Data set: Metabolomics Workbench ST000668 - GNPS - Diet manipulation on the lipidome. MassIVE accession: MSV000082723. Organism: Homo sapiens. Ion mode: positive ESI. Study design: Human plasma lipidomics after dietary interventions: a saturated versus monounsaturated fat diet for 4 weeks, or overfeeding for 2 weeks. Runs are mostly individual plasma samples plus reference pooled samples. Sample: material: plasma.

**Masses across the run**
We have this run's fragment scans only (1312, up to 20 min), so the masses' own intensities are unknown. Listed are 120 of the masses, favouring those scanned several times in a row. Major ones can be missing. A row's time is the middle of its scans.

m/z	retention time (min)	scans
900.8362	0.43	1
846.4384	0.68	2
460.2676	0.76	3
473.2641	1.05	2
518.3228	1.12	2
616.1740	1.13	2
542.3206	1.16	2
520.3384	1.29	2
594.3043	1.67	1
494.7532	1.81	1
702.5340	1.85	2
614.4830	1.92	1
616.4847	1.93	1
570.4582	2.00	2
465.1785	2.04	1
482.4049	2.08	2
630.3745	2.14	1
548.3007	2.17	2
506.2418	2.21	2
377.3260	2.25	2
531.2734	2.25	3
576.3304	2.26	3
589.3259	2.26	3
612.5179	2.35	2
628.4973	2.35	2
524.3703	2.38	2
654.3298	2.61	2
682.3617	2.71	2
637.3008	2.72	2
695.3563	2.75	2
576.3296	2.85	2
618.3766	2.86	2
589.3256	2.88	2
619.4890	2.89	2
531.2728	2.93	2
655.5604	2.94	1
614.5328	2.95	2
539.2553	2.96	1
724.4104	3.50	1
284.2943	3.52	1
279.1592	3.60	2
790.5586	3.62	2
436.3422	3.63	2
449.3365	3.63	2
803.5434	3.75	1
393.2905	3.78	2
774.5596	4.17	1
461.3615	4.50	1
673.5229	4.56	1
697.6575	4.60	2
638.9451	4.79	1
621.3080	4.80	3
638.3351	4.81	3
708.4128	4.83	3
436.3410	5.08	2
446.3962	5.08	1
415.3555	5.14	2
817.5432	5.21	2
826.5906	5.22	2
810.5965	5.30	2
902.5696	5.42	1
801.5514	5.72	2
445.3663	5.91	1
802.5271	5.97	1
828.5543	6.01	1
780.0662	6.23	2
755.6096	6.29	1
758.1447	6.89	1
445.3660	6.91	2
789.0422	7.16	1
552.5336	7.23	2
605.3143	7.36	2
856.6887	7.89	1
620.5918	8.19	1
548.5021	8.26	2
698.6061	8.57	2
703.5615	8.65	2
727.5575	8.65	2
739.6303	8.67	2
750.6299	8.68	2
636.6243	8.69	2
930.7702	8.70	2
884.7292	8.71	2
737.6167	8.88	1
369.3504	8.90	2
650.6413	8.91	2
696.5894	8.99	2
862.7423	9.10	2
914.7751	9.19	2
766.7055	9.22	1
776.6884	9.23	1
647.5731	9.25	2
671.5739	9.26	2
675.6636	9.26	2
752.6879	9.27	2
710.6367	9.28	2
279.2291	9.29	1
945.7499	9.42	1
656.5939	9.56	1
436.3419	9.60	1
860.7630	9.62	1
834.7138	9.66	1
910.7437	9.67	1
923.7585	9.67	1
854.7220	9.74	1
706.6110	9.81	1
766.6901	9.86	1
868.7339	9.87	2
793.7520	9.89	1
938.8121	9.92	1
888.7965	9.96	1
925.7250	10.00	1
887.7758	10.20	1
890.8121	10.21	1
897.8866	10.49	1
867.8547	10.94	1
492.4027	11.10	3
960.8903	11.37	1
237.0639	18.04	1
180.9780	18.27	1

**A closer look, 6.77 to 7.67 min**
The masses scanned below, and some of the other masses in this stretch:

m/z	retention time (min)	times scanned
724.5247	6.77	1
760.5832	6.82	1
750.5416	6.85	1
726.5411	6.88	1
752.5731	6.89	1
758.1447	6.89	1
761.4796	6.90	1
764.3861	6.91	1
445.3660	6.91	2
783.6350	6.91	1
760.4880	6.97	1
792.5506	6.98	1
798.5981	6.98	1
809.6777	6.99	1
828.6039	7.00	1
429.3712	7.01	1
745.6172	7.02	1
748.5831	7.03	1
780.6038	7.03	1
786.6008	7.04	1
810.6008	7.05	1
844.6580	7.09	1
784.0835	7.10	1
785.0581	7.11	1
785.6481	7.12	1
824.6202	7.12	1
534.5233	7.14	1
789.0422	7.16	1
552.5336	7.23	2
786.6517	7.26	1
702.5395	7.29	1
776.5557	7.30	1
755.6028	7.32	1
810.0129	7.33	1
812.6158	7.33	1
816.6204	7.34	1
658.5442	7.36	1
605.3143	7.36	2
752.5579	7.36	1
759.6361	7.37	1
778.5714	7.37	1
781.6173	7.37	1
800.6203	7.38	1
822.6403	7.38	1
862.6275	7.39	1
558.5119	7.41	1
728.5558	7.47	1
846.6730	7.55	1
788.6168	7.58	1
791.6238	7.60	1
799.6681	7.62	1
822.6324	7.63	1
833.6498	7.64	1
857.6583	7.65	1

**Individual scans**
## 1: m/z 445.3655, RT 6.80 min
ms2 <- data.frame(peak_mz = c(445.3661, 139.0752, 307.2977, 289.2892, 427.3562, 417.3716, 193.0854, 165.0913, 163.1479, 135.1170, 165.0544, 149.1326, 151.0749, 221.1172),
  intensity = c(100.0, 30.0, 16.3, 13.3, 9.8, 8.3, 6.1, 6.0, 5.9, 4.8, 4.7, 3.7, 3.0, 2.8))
Composition C29H49O3+; not identified further. Confidence 0.98.
Peaks:
445.3661 = precursor
427.3562 = C29H47O2+ (H2O lost)
417.3716 = C28H49O2+ (CO lost)
307.2977 = C21H39O+
289.2892 = C21H37+
221.1172 = C13H17O3+
193.0854 = C11H13O3+
165.0913 = C10H13O2+
165.0544 = C9H9O3+
163.1479 = C12H19+
151.0749 = C9H11O2+
149.1326 = C11H17+
139.0752 = C8H11O2+
135.1170 = C10H15+

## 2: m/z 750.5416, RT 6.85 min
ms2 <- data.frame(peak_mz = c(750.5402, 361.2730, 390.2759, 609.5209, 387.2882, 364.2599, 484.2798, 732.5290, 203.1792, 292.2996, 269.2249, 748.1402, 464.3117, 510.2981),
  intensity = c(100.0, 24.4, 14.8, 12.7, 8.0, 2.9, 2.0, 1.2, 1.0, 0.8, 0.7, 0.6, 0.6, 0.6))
C43H77NO7P+; most likely C43H76NO7P as [M+H]+. No structure assigned. Confidence 0.99. Likely class: Glycerophospholipids.
Peaks:
750.5402 = precursor
732.5290 = C43H75NO6P+ (H2O lost)
484.2798 = C25H43NO6P+
390.2759 = C20H41NO4P+
387.2882 = C25H39O3+
364.2599 = C18H39NO4P+
361.2730 = C23H37O3+
203.1792 = C15H23+

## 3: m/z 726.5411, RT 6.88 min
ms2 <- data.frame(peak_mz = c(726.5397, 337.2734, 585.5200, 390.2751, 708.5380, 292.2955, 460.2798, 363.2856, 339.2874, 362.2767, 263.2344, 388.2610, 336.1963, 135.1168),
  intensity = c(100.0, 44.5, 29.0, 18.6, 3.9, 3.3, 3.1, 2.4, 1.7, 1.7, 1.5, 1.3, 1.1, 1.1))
Composition C41H77NO7P+; not identified further. Confidence 0.99. Likely class: Glycerophospholipids.
Peaks:
726.5397 = precursor
708.5380 = C41H75NO6P+ (H2O lost)
460.2798 = C23H43NO6P+
390.2751 = C20H41NO4P+
337.2734 = C21H37O3+

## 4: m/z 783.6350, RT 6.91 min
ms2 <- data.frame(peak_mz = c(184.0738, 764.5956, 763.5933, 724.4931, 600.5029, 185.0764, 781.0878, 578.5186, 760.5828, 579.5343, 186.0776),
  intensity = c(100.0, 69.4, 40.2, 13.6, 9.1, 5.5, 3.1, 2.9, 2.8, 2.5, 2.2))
sphingomyelin; SM 40:3;O2; C45H87N2O6P; [M+H]+. Sum composition; the individual chains are not resolved.
Peaks:
184.0738 = C5H15NO4P+

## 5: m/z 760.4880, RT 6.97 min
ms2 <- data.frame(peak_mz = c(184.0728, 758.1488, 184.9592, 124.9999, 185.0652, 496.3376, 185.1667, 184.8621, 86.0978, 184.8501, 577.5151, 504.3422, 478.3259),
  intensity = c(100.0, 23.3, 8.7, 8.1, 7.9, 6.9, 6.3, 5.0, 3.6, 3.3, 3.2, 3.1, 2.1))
Formula only (level 4): ion C43H71NO8P+; adduct uncertain.
Peaks:
184.0728 = C5H15NO4P+
124.9999 = C2H6O4P+

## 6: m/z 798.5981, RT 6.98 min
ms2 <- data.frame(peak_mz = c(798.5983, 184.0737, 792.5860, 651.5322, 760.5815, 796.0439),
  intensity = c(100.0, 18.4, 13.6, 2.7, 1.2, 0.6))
Tentative composition C45H85NO8P+. Confidence 0.81. Likely class: Glycerophospholipids.
Peaks:
798.5983 = precursor
760.5815 = C42H83NO8P+ (C3H2 lost)
184.0737 = C5H15NO4P+

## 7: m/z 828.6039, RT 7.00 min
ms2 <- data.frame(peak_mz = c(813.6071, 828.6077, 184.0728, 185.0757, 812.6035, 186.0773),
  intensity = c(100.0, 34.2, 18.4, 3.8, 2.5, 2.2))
Tentative composition C46H87NO9P+. This scan alone may not settle the call.

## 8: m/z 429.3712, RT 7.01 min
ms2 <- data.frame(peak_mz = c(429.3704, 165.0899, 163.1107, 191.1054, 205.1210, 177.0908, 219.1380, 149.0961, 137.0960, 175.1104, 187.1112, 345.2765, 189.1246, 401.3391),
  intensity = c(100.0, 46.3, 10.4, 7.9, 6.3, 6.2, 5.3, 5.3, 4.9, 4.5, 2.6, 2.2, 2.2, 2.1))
Composition C29H49O2+; not identified further. Confidence 0.99. Likely class: Prenol lipids.
Peaks:
429.3704 = precursor
401.3391 = C27H45O2+ (C2H4 lost)
345.2765 = C23H37O2+ (C6H12 lost)
219.1380 = C14H19O2+
205.1210 = C13H17O2+
191.1054 = C12H15O2+
187.1112 = C13H15O+
177.0908 = C11H13O2+
165.0899 = C10H13O2+
163.1107 = C11H15O+
149.0961 = C10H13O+
137.0960 = C9H13O+

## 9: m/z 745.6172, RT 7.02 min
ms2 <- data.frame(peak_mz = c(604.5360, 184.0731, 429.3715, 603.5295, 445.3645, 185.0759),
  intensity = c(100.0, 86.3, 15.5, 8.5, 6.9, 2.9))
Level 3: SM 37:1;O2 | C42H85N2O6P | [M+H]+.
Peaks:
184.0731 = C5H15NO4P+

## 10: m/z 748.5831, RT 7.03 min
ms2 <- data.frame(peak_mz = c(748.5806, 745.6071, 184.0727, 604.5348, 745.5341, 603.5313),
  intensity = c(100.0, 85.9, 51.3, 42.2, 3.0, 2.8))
Level 3: PC 33:0 | C41H82NO8P | [M+H]+.
Peaks:
748.5806 = precursor
184.0727 = C5H15NO4P+

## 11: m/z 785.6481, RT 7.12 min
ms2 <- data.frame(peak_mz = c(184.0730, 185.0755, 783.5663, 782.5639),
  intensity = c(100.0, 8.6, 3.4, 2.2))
Lipid: SM 40:2;O2 (C45H89N2O6P, [M+H]+).
Peaks:
184.0730 = C5H15NO4P+

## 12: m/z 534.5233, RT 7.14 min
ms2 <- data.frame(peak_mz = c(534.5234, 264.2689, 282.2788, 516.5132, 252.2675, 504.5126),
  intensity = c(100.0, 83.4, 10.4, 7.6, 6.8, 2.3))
Composition C35H68NO2+; not identified further. Confidence 1.00. Likely class: Sphingolipids.
Peaks:
534.5234 = precursor
516.5132 = C35H66NO+ (H2O lost)
282.2788 = C18H36NO+
264.2689 = C18H34N+
252.2675 = C17H34N+

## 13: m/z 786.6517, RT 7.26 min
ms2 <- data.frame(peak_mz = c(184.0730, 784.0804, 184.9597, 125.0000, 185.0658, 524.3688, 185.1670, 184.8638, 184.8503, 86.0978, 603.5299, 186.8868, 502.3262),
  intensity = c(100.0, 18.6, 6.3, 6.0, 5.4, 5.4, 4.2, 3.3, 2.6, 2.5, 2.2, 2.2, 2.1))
A weak lead: SM 40:2;O2, C45H89N2O6P, [M+H]+. The selected precursor is its M+1 isotope peak. Confidence 0.70.

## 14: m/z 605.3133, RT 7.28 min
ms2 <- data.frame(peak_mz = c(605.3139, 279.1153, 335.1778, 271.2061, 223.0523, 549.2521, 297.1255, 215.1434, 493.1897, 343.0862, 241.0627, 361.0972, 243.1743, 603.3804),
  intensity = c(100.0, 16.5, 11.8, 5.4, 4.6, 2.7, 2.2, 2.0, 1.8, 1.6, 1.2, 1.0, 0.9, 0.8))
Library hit: Bis (2,4-di-tert-butylphenyl) pentaerythritol diphosphite; C33H50O6P2; [M+H]+; CC(C)(C)c1ccc(OP2OCC3(CO2)COP(Oc2ccc(C(C)(C)C)cc2C(C)(C)C)OC3)c(C(C)(C)C)c1.
Peaks:
605.3139 = precursor
335.1778 = C19H28O3P+
271.2061 = C19H27O+
243.1743 = C17H23O+
223.0523 = C11H12O3P+
215.1434 = C15H19O+

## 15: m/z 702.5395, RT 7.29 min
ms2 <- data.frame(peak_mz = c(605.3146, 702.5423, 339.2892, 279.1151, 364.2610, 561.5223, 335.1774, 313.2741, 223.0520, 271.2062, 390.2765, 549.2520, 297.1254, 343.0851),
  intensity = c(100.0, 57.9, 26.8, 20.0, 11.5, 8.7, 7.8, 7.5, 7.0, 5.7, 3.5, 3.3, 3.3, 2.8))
Composition C39H77NO7P+; not identified further.

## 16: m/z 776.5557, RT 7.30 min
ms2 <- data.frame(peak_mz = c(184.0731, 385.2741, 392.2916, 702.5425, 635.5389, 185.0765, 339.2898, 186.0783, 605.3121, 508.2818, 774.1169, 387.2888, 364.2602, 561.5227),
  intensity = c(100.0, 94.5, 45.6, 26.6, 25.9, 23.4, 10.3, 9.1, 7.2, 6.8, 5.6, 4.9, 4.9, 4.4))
Composition C45H79NO7P+; not identified further. Confidence 0.99. Likely class: Glycerophospholipids.
Peaks:
635.5389 = C43H71O3+
561.5227 = C37H69O3+
508.2818 = C27H43NO6P+
392.2916 = C20H43NO4P+
387.2888 = C25H39O3+
364.2602 = C18H39NO4P+
339.2898 = C21H39O3+
184.0731 = C5H15NO4P+

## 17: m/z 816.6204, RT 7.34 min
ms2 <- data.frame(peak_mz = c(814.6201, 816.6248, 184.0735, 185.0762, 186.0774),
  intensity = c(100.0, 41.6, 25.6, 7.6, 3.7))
Tentative composition C47H88NNaO6P+. Another ion of the same compound would help confirm this. Some main peaks are unassigned, so the spectrum may be mixed.

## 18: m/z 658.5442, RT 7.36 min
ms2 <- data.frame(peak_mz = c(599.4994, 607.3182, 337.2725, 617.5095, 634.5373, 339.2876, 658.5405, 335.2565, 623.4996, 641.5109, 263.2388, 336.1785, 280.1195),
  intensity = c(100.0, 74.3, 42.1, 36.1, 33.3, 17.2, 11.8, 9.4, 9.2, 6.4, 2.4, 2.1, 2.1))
Tentative composition C41H72NO5+.
Peaks:
658.5405 = precursor
641.5109 = C41H69O5+ (NH3 lost)
623.4996 = C41H67O4+ (H2O + NH3 lost)
599.4994 = C39H67O4+ (C2H5NO lost)
339.2876 = C21H39O3+
337.2725 = C21H37O3+
335.2565 = C21H35O3+

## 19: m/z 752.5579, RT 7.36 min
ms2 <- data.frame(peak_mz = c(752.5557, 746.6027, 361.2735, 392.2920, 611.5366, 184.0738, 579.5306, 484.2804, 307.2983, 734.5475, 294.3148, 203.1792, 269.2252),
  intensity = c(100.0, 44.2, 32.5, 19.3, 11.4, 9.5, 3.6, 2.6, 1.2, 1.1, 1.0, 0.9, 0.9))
Composition C43H79NO7P+; not identified further. Confidence 0.99. Likely class: Glycerophospholipids.
Peaks:
752.5557 = precursor
611.5366 = C41H71O3+
484.2804 = C25H43NO6P+
392.2920 = C20H43NO4P+
361.2735 = C23H37O3+
184.0738 = C5H15NO4P+

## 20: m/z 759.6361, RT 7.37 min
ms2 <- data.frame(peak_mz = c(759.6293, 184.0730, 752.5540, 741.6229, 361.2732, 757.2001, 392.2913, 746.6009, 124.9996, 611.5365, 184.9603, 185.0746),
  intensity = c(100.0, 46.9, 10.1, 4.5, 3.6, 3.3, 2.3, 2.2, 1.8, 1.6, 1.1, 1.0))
sphingomyelin; SM 38:1;O2; C43H87N2O6P; [M+H]+.
Peaks:
759.6293 = precursor
741.6229 = C43H86N2O5P+ (H2O lost)
392.2913 = C20H43NO4P+
361.2732 = C23H37O3+
184.0730 = C5H15NO4P+

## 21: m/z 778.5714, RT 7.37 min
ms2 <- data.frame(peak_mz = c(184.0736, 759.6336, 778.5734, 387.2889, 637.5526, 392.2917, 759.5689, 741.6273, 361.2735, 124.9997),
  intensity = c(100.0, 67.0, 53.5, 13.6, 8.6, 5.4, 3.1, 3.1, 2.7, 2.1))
Tentative composition C45H81NO7P+. Confidence 0.87. Likely class: Glycerophospholipids. This scan alone may not settle the call.
Peaks:
778.5734 = precursor
392.2917 = C20H43NO4P+
387.2889 = C25H39O3+
184.0736 = C5H15NO4P+

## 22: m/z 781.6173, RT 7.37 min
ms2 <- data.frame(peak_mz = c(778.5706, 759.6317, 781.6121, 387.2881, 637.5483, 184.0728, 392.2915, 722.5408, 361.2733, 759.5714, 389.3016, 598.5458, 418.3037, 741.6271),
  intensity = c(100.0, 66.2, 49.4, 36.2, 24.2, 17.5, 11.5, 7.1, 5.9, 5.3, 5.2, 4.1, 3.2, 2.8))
Appears at about the same time as scan 20, and the two masses fit one molecule, C43H87N2O6P, as [M+H]+ there and [M+Na]+ here. That would make the ion C43H87N2NaO6P+.

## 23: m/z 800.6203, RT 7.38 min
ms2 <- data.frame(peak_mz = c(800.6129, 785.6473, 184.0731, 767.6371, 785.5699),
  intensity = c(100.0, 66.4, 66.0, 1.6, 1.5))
Tentative composition C45H87NO8P+. This scan alone may not settle the call.

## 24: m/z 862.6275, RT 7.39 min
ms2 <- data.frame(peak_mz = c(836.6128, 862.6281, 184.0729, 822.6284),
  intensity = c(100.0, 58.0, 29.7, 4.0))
C50H89NO8P+; most likely C50H88NO8P as [M+H]+. No structure assigned. Confidence 0.77.
Peaks:
862.6281 = precursor
836.6128 = C48H87NO8P+ (C2H2 lost)
184.0729 = C5H15NO4P+

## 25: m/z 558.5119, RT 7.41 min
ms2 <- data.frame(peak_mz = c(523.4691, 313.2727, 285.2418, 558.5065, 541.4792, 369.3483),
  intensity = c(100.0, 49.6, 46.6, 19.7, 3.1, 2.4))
Tentative composition C33H68NO5+.
Peaks:
558.5065 = precursor
523.4691 = C33H63O4+ (H2O + NH3 lost)
313.2727 = C19H37O3+
285.2418 = C17H33O3+

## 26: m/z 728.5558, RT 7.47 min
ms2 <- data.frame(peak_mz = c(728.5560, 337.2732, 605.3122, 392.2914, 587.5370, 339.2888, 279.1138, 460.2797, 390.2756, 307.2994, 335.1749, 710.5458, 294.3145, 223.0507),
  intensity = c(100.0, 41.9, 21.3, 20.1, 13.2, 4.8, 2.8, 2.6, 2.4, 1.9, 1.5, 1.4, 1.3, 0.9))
A weak lead: PE O-36:3, C41H78NO7P, [M+H]+. Confidence 0.51.
Peaks:
728.5560 = precursor
587.5370 = C39H71O3+
460.2797 = C23H43NO6P+
392.2914 = C20H43NO4P+
390.2756 = C20H41NO4P+
339.2888 = C21H39O3+
337.2732 = C21H37O3+
307.2994 = C21H39O+
279.1138 = C15H20O3P+

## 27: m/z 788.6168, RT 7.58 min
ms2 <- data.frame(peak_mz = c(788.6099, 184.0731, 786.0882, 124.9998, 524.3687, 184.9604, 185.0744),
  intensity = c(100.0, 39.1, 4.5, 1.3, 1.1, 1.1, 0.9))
PC 36:1, C44H86NO8P, [M+H]+; phosphatidylcholine by its class-specific fragments.
Peaks:
788.6099 = precursor
184.0731 = C5H15NO4P+

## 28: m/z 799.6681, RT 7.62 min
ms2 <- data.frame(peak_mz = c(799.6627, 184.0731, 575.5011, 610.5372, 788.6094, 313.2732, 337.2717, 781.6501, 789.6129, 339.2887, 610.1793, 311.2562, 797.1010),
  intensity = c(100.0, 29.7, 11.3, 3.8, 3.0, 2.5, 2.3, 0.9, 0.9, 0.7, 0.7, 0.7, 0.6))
Fragments are those of a sphingomyelin. Mass fits SM 41:2;O2, C46H91N2O6P, as [M+H]+. Sum composition; the individual chains are not resolved.
Peaks:
799.6627 = precursor
313.2732 = C19H37O3+
184.0731 = C5H15NO4P+

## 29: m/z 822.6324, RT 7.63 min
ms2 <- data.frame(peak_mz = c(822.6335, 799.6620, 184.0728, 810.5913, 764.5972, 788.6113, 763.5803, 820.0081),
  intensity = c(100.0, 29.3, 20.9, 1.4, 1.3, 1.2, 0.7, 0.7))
[M+H]+ of PC O-40:5, C48H88NO7P (rule-based lipid annotation).
Peaks:
822.6335 = precursor
764.5972 = C45H83NO6P+ (C3H6O lost)
184.0728 = C5H15NO4P+

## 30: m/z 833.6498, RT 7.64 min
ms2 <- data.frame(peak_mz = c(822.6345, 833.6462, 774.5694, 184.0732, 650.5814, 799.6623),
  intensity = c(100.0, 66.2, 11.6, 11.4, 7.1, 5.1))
Composition C47H91N2NaO6P+; not identified further. Some main peaks are unassigned, so the spectrum may be mixed.

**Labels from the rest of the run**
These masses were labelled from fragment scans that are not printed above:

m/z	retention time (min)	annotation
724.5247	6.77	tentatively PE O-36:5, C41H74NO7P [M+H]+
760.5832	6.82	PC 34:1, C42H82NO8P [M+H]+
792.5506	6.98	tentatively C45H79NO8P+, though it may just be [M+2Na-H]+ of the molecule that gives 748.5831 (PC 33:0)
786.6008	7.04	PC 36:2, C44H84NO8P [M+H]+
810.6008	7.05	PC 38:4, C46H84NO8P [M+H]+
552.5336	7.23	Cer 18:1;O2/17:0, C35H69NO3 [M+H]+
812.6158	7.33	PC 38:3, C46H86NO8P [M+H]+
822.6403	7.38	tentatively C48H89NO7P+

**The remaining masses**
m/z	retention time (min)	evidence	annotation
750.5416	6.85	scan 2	probably C43H76NO7P [M+H]+
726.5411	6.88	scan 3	C41H77NO7P+
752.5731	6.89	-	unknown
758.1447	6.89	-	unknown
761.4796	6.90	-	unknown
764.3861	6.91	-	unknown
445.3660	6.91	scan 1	C29H49O3+
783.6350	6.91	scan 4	SM 40:3;O2, C45H87N2O6P [M+H]+
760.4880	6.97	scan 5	C43H71NO8P+
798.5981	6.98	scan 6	tentatively C45H85NO8P+
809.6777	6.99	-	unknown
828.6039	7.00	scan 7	tentatively C46H87NO9P+
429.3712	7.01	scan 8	C29H49O2+
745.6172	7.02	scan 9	SM 37:1;O2, C42H85N2O6P [M+H]+
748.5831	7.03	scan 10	PC 33:0, C41H82NO8P [M+H]+
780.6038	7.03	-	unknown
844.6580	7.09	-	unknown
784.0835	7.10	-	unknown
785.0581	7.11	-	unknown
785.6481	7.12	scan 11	SM 40:2;O2, C45H89N2O6P [M+H]+
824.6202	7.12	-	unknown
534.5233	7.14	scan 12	C35H68NO2+
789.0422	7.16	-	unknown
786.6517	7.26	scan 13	perhaps an isotope peak of C45H90N2O6P+
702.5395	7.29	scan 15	probably C39H77NO7P+
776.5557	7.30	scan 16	C45H79NO7P+
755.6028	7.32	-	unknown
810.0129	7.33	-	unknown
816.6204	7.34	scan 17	tentatively C47H88NNaO6P+ (the spectrum may be mixed)
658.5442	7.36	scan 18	tentatively C41H72NO5+
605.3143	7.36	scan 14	putatively Bis (2,4-di-tert-butylphenyl) pentaerythritol diphosphite, C33H50O6P2 [M+H]+, usually a lab contaminant
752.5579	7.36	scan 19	C43H79NO7P+
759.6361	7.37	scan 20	SM 38:1;O2, C43H87N2O6P [M+H]+
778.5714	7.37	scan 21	tentatively C45H81NO7P+
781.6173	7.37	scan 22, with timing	probably [M+Na]+ of the molecule that gives 759.6361 (SM 38:1;O2)
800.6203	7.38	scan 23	tentatively C45H87NO8P+
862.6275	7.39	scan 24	probably C50H88NO8P [M+H]+
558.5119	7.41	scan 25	tentatively C33H68NO5+
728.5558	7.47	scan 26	tentatively PE O-36:3, C41H78NO7P [M+H]+
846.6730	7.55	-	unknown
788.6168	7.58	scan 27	PC 36:1, C44H86NO8P [M+H]+
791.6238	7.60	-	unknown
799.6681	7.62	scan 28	SM 41:2;O2, C46H91N2O6P [M+H]+
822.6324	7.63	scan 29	PC O-40:5, C48H88NO7P [M+H]+
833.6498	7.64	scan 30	probably C47H91N2NaO6P+ (the spectrum may be mixed)
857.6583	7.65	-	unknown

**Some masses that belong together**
- At 7.37 min, 2 masses probably come from one molecule, SM 38:1;O2 (C43H87N2O6P): 759.6361 [M+H]+ and 781.6173 [M+Na]+.